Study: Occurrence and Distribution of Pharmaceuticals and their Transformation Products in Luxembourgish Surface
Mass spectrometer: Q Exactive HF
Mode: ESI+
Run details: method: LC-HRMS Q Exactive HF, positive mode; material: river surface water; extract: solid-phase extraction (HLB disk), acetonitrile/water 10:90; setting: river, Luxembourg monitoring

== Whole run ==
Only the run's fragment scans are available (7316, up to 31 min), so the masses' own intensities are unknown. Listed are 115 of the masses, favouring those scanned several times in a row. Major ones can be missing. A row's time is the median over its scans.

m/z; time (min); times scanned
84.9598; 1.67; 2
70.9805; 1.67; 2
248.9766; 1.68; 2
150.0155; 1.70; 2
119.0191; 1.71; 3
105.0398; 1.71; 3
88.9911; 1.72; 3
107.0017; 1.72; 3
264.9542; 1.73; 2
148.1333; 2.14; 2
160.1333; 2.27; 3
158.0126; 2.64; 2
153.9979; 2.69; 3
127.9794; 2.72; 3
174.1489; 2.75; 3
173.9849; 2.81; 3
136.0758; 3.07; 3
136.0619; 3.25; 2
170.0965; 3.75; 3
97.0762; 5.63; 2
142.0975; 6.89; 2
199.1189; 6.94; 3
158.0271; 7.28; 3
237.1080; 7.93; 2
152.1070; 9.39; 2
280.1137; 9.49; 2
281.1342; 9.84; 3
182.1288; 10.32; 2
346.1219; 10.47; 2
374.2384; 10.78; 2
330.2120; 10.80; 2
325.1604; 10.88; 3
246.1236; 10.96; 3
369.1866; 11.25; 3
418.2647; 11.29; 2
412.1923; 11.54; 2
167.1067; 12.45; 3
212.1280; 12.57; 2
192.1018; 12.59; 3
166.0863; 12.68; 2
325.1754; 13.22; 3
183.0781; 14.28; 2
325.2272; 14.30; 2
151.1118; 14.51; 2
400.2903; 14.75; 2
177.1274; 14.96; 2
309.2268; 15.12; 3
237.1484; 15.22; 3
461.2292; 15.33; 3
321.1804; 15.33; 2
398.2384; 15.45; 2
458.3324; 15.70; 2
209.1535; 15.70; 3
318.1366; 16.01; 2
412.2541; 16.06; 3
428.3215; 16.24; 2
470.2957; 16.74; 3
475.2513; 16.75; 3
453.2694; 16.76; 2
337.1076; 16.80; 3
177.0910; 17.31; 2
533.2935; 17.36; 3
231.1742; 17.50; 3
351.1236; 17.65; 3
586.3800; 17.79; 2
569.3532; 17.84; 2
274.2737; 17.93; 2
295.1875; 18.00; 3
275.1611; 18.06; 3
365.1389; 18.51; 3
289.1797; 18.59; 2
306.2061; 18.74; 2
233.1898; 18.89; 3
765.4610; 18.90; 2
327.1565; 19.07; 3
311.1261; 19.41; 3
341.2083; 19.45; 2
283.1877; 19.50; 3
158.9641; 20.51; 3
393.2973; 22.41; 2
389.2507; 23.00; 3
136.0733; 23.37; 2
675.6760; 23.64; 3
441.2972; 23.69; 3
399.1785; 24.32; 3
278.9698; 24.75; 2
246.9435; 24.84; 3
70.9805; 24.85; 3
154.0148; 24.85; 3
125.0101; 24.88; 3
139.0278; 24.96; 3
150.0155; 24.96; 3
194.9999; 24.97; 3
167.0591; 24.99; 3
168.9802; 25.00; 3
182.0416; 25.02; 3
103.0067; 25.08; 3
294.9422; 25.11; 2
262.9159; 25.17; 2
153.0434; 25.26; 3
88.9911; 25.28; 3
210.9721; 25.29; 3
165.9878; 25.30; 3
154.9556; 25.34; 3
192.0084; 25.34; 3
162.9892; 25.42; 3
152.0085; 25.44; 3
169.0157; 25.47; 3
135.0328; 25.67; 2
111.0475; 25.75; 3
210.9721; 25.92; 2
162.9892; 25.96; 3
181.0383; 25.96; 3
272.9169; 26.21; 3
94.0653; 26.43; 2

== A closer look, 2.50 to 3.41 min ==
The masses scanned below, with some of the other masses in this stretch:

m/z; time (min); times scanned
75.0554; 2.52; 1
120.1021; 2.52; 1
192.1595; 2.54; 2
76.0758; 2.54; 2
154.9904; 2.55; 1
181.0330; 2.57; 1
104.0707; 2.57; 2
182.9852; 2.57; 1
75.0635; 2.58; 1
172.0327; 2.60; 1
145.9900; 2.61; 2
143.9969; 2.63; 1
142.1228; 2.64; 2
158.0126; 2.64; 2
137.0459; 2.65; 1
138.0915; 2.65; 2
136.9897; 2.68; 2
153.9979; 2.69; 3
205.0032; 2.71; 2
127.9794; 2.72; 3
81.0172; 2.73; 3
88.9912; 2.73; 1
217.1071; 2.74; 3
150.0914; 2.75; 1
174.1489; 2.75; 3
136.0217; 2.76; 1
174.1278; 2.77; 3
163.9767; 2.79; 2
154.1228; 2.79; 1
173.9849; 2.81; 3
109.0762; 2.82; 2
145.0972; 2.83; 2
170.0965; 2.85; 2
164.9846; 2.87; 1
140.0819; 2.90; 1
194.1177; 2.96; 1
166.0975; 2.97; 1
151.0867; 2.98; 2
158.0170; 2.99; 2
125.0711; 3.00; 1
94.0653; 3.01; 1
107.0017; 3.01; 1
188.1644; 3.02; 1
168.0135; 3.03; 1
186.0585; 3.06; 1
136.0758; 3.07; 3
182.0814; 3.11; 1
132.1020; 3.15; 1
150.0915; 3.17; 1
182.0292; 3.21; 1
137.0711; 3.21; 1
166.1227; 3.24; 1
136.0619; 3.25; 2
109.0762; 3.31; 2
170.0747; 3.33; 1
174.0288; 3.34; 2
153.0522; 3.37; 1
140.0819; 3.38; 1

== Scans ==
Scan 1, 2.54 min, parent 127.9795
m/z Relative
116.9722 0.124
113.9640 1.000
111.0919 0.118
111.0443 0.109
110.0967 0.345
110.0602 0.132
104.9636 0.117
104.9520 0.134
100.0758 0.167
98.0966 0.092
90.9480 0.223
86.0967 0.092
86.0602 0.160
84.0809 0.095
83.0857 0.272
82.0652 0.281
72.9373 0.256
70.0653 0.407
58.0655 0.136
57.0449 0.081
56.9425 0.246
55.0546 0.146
Probably not a sample metabolite as such: iron adduct ion, FeC3H6NO+. Estimated probability 0.97.

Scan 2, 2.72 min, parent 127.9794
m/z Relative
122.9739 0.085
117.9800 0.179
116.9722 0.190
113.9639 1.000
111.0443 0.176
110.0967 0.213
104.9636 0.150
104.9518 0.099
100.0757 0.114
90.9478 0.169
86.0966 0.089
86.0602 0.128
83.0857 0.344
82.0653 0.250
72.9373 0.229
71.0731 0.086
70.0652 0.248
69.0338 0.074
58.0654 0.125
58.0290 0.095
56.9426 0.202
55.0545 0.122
Probably not a sample metabolite as such: iron adduct ion, FeC3H6NO+. Estimated probability 0.97.

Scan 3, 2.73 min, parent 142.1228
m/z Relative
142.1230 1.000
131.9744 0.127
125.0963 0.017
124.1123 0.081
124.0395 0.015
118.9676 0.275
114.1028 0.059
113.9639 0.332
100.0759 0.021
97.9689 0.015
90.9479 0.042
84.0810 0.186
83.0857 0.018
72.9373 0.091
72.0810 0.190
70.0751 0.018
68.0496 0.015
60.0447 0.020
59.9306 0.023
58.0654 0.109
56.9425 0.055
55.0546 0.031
Ion formula probably C8H16NO+.

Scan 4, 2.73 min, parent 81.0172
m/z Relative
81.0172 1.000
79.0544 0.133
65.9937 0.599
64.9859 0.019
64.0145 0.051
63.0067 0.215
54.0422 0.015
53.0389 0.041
Neutral losses: H2O to 63.0067. Formula: undetermined. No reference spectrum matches.

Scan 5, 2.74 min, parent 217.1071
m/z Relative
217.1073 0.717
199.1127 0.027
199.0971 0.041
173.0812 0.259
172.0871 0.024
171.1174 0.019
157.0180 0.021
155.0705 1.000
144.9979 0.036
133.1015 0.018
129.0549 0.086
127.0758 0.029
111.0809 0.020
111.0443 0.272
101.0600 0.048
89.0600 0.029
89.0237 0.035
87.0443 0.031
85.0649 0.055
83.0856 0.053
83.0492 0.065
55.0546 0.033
[M+H]+ of C10H16O5; a weak lead is Lactone G (AA-DEG), O=C1CCCCC(=O)OCCOCCO1 or something close to it. Estimated probability 0.61.
Annotated peaks:
217.1073 precursor
199.0971 C10H15O4+ (H2O lost)
173.0812 C8H13O4+ (C2H4O lost)
155.0705 C8H11O3+ (C2H6O2 lost)
129.0549 C6H9O3+ (C4H8O2 lost)
111.0443 C6H7O2+ (C4H10O3 lost)
101.0600 C5H9O2+ (C5H8O3 lost)
85.0649 C5H9O+ (C5H8O4 lost)
83.0856 C6H11+ (C4H6O5 lost)
83.0492 C5H7O+ (C5H10O4 lost)
Ranked candidates for C10H16O5 [M+H]+:
Lactone G (AA-DEG), O=C1CCCCC(=O)OCCOCCO1: 46%
none of these: 54%

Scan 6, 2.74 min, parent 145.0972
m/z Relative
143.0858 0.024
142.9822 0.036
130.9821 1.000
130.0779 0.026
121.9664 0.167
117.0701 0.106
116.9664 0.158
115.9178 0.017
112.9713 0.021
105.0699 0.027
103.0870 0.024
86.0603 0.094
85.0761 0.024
Ion C6H13N2O2+, likely [M+H]+ of C6H12N2O2; structure open.

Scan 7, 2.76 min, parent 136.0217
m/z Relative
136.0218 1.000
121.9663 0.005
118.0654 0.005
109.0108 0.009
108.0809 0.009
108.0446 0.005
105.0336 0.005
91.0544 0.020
Ion formula probably C7H6NS+.

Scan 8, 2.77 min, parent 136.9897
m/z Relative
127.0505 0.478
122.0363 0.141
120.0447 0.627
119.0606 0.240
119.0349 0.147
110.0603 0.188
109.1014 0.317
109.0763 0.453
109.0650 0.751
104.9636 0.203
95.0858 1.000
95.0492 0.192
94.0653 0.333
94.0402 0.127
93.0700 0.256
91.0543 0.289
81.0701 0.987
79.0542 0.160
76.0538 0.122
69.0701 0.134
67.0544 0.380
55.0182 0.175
Neutral losses: CH4O to 104.9636. Small ions: 55.0182 C3H3O+. Formula: undetermined. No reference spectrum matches.

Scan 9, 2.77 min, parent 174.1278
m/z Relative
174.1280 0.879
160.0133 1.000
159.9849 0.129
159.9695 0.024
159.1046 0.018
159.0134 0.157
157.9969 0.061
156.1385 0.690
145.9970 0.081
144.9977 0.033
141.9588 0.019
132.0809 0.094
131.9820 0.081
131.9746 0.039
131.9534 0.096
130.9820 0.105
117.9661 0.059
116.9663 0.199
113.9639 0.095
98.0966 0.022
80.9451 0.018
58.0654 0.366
Ion formula probably C12H16N+. This ion alone may not settle the call. Much of the strong signal is not assigned to this ion.

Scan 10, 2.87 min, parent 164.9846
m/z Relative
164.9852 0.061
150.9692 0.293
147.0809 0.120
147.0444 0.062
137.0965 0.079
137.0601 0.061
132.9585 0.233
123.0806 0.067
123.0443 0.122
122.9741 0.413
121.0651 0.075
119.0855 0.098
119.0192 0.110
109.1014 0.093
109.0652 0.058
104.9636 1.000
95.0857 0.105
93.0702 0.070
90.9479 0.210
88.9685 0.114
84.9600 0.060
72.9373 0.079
Probably not a sample metabolite as such: iron adduct ion, FeC3H9O4+. Estimated probability 0.97.

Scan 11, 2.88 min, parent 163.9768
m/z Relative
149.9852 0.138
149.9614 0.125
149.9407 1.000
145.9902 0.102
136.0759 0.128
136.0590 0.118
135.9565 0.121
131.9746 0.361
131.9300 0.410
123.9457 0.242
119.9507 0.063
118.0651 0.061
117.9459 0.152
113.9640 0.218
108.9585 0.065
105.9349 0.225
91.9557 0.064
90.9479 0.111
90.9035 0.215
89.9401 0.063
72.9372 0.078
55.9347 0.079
Reads as inorganic or metal-containing ion. Estimated probability 0.80.

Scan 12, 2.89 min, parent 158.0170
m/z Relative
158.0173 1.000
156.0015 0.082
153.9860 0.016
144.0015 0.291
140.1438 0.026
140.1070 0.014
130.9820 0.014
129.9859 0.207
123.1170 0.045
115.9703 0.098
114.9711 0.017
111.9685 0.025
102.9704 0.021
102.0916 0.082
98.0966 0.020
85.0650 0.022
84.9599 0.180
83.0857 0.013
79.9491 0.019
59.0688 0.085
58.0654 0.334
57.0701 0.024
Probably not a sample metabolite as such: calcium adduct ion, CaC6H11Cl+. Estimated probability 0.56.

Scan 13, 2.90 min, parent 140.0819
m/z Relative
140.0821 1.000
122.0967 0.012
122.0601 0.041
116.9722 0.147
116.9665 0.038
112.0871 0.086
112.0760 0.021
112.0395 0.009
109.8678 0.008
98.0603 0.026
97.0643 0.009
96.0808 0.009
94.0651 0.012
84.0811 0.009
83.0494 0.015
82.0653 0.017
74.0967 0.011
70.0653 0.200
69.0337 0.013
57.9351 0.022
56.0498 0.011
Ion C6H10N3O+, likely [M+H]+ of C6H9N3O; structure open. Estimated probability 0.82.
Annotated peaks:
140.0821 precursor
112.0871 C5H10N3+ (CO lost)
98.0603 C5H8NO+ (CH2N2 lost)
84.0811 C5H10N+ (CN2O lost)
83.0494 C5H7O+ (CH3N3 lost)
82.0653 C5H8N+ (CH2N2O lost)
70.0653 C4H8N+ (C2H2N2O lost)
69.0337 C4H5O+ (C2H5N3 lost)
56.0498 C3H6N+ (C3H4N2O lost)

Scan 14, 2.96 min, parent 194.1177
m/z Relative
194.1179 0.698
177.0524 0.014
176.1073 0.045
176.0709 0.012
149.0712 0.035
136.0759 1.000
Ion C11H16NO2+, likely [M+H]+ of C11H15NO2; structure open. Estimated probability 0.89.
Annotated peaks:
194.1179 precursor
176.1073 C11H14NO+ (H2O lost)
136.0759 C8H10NO+ (C3H6O lost)
Ranked candidates for C11H15NO2 [M+H]+:
4-(4-methoxyanilino)butan-2-one, COc1ccc(NCCC(C)=O)cc1: 14%
none of these: 86%

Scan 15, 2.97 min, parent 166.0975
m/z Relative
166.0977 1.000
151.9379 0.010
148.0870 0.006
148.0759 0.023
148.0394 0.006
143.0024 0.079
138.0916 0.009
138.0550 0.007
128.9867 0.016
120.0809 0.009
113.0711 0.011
Ion formula probably C8H12N3O+. A better scan would help confirm this.

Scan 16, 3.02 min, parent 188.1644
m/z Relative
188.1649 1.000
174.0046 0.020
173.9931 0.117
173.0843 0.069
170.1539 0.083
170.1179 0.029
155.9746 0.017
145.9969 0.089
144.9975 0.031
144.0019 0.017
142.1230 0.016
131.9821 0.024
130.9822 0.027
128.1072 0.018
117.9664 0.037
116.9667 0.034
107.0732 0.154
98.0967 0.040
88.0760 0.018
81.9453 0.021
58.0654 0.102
Ion formula C10H22NO2+; adduct and structure open.

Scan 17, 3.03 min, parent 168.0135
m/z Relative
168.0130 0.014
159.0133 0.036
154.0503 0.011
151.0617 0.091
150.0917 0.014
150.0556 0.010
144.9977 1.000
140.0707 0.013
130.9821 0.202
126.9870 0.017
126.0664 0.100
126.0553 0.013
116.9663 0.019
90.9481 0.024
Formula: undetermined. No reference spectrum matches.

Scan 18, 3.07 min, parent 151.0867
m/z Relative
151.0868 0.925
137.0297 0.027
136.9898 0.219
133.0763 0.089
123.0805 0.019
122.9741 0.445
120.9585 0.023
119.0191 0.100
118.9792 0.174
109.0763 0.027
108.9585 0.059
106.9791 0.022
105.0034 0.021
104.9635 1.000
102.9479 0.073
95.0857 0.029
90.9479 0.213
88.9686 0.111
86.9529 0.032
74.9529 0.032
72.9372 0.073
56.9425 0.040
Ion formula C8H11N2O+; adduct and structure open. This ion alone may not settle the call. Much of the strong signal is not assigned to this ion.

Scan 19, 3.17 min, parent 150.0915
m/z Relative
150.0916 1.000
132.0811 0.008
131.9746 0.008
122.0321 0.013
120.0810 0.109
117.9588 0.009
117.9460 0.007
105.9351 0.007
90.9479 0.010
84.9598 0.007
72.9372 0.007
Ion C9H12NO+, likely [M+H]+ of C9H11NO; structure open. Estimated probability 0.93.
Annotated peaks:
150.0916 precursor
132.0811 C9H10N+ (H2O lost)
120.0810 C8H10N+ (CH2O lost)
Ranked candidates for C9H11NO [M+H]+:
[4-(aziridin-1-yl)phenyl]methanol, OCc1ccc(N2CC2)cc1: 11%
none of these: 89%

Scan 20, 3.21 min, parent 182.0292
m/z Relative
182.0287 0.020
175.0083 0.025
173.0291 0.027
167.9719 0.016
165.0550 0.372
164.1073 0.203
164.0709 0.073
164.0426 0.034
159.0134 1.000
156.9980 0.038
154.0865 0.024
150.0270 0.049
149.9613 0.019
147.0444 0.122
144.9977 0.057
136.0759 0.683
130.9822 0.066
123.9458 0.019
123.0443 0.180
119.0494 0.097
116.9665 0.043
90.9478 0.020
Small ions: 123.0443 C7H7O2+. Formula: undetermined. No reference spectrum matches.

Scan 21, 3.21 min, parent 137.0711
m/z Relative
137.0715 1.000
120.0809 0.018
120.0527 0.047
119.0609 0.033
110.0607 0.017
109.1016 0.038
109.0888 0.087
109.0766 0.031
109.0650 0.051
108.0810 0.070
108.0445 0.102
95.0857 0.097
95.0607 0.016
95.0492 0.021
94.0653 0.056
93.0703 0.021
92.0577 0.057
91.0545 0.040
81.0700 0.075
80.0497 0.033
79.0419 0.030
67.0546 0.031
Ion formula C7H9N2O+; adduct and structure open.

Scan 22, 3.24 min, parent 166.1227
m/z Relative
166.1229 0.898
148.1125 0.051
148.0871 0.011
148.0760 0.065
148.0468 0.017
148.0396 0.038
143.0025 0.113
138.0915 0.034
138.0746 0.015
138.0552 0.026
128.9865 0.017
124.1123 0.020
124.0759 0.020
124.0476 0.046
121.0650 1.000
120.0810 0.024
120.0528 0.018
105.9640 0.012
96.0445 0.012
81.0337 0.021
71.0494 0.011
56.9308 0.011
Ion formula C10H16NO+; adduct and structure open. Estimated probability 1.00.
Annotated peaks:
166.1229 precursor
148.1125 C10H14N+ (H2O lost)
121.0650 C8H9O+ (C2H7N lost)

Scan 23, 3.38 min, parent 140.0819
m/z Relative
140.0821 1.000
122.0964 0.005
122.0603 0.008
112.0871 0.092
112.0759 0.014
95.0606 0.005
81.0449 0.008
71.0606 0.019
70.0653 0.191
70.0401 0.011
Ion C6H10N3O+, likely [M+H]+ of C6H9N3O; structure open. Estimated probability 0.96.
Annotated peaks:
140.0821 precursor
112.0871 C5H10N3+ (CO lost)
81.0449 C4H5N2+ (C2H5NO lost)
71.0606 C3H7N2+ (C3H3NO lost)
70.0653 C4H8N+ (C2H2N2O lost)

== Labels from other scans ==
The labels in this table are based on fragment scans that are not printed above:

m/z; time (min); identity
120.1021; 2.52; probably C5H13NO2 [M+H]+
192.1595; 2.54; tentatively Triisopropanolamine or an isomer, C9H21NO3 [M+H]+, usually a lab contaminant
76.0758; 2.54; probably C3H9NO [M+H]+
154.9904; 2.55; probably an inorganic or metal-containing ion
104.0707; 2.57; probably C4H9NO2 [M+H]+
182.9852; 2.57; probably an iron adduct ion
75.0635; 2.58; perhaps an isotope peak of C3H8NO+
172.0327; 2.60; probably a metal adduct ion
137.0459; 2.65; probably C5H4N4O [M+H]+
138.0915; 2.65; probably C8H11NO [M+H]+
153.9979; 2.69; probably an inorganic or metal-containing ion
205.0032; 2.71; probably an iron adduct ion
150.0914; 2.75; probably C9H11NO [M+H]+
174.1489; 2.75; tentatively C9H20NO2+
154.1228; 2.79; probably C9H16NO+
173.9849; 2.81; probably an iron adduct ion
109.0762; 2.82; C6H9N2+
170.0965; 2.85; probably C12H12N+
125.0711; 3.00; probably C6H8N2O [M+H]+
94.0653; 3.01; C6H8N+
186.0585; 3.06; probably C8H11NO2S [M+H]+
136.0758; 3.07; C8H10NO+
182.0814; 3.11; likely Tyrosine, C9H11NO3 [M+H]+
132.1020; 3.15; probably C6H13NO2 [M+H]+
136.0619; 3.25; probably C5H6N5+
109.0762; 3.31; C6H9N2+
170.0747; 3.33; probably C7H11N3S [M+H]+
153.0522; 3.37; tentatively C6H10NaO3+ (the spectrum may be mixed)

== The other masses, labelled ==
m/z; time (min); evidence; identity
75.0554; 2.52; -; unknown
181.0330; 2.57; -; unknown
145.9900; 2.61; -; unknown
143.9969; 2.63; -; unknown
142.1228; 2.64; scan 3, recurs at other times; tentatively C8H16NO+ (perhaps background, or a peak's tail)
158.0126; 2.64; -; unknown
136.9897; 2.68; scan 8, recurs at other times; unknown (perhaps background, or a peak's tail)
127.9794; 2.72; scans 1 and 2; probably an iron adduct ion
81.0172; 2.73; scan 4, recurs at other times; unknown (perhaps background, or a peak's tail)
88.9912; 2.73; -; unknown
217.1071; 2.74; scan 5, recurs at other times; tentatively Lactone G (AA-DEG) or an isomer, C10H16O5 [M+H]+, usually a lab contaminant (perhaps background, or a peak's tail)
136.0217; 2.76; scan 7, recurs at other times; tentatively C7H6NS+ (perhaps background, or a peak's tail)
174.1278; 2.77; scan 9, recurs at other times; tentatively C12H16N+ (the spectrum may be mixed) (perhaps background, or a peak's tail)
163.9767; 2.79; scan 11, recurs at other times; probably an inorganic or metal-containing ion (perhaps background, or a peak's tail)
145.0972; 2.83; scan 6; probably C6H12N2O2 [M+H]+
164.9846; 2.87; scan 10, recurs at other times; probably an iron adduct ion (perhaps background, or a peak's tail)
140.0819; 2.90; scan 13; probably C6H9N3O [M+H]+
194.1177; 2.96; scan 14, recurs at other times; probably C11H15NO2 [M+H]+ (perhaps background, or a peak's tail)
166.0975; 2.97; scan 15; tentatively C8H12N3O+
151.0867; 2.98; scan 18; probably C8H11N2O+ (the spectrum may be mixed)
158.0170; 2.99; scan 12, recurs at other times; probably a calcium adduct ion (perhaps background, or a peak's tail)
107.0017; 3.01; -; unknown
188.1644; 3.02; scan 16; probably C10H22NO2+
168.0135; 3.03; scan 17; unknown
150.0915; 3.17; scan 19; probably C9H11NO [M+H]+
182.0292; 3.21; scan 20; unknown
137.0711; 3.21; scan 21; probably C7H9N2O+
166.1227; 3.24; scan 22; C10H16NO+
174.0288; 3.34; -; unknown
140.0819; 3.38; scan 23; probably C6H9N3O [M+H]+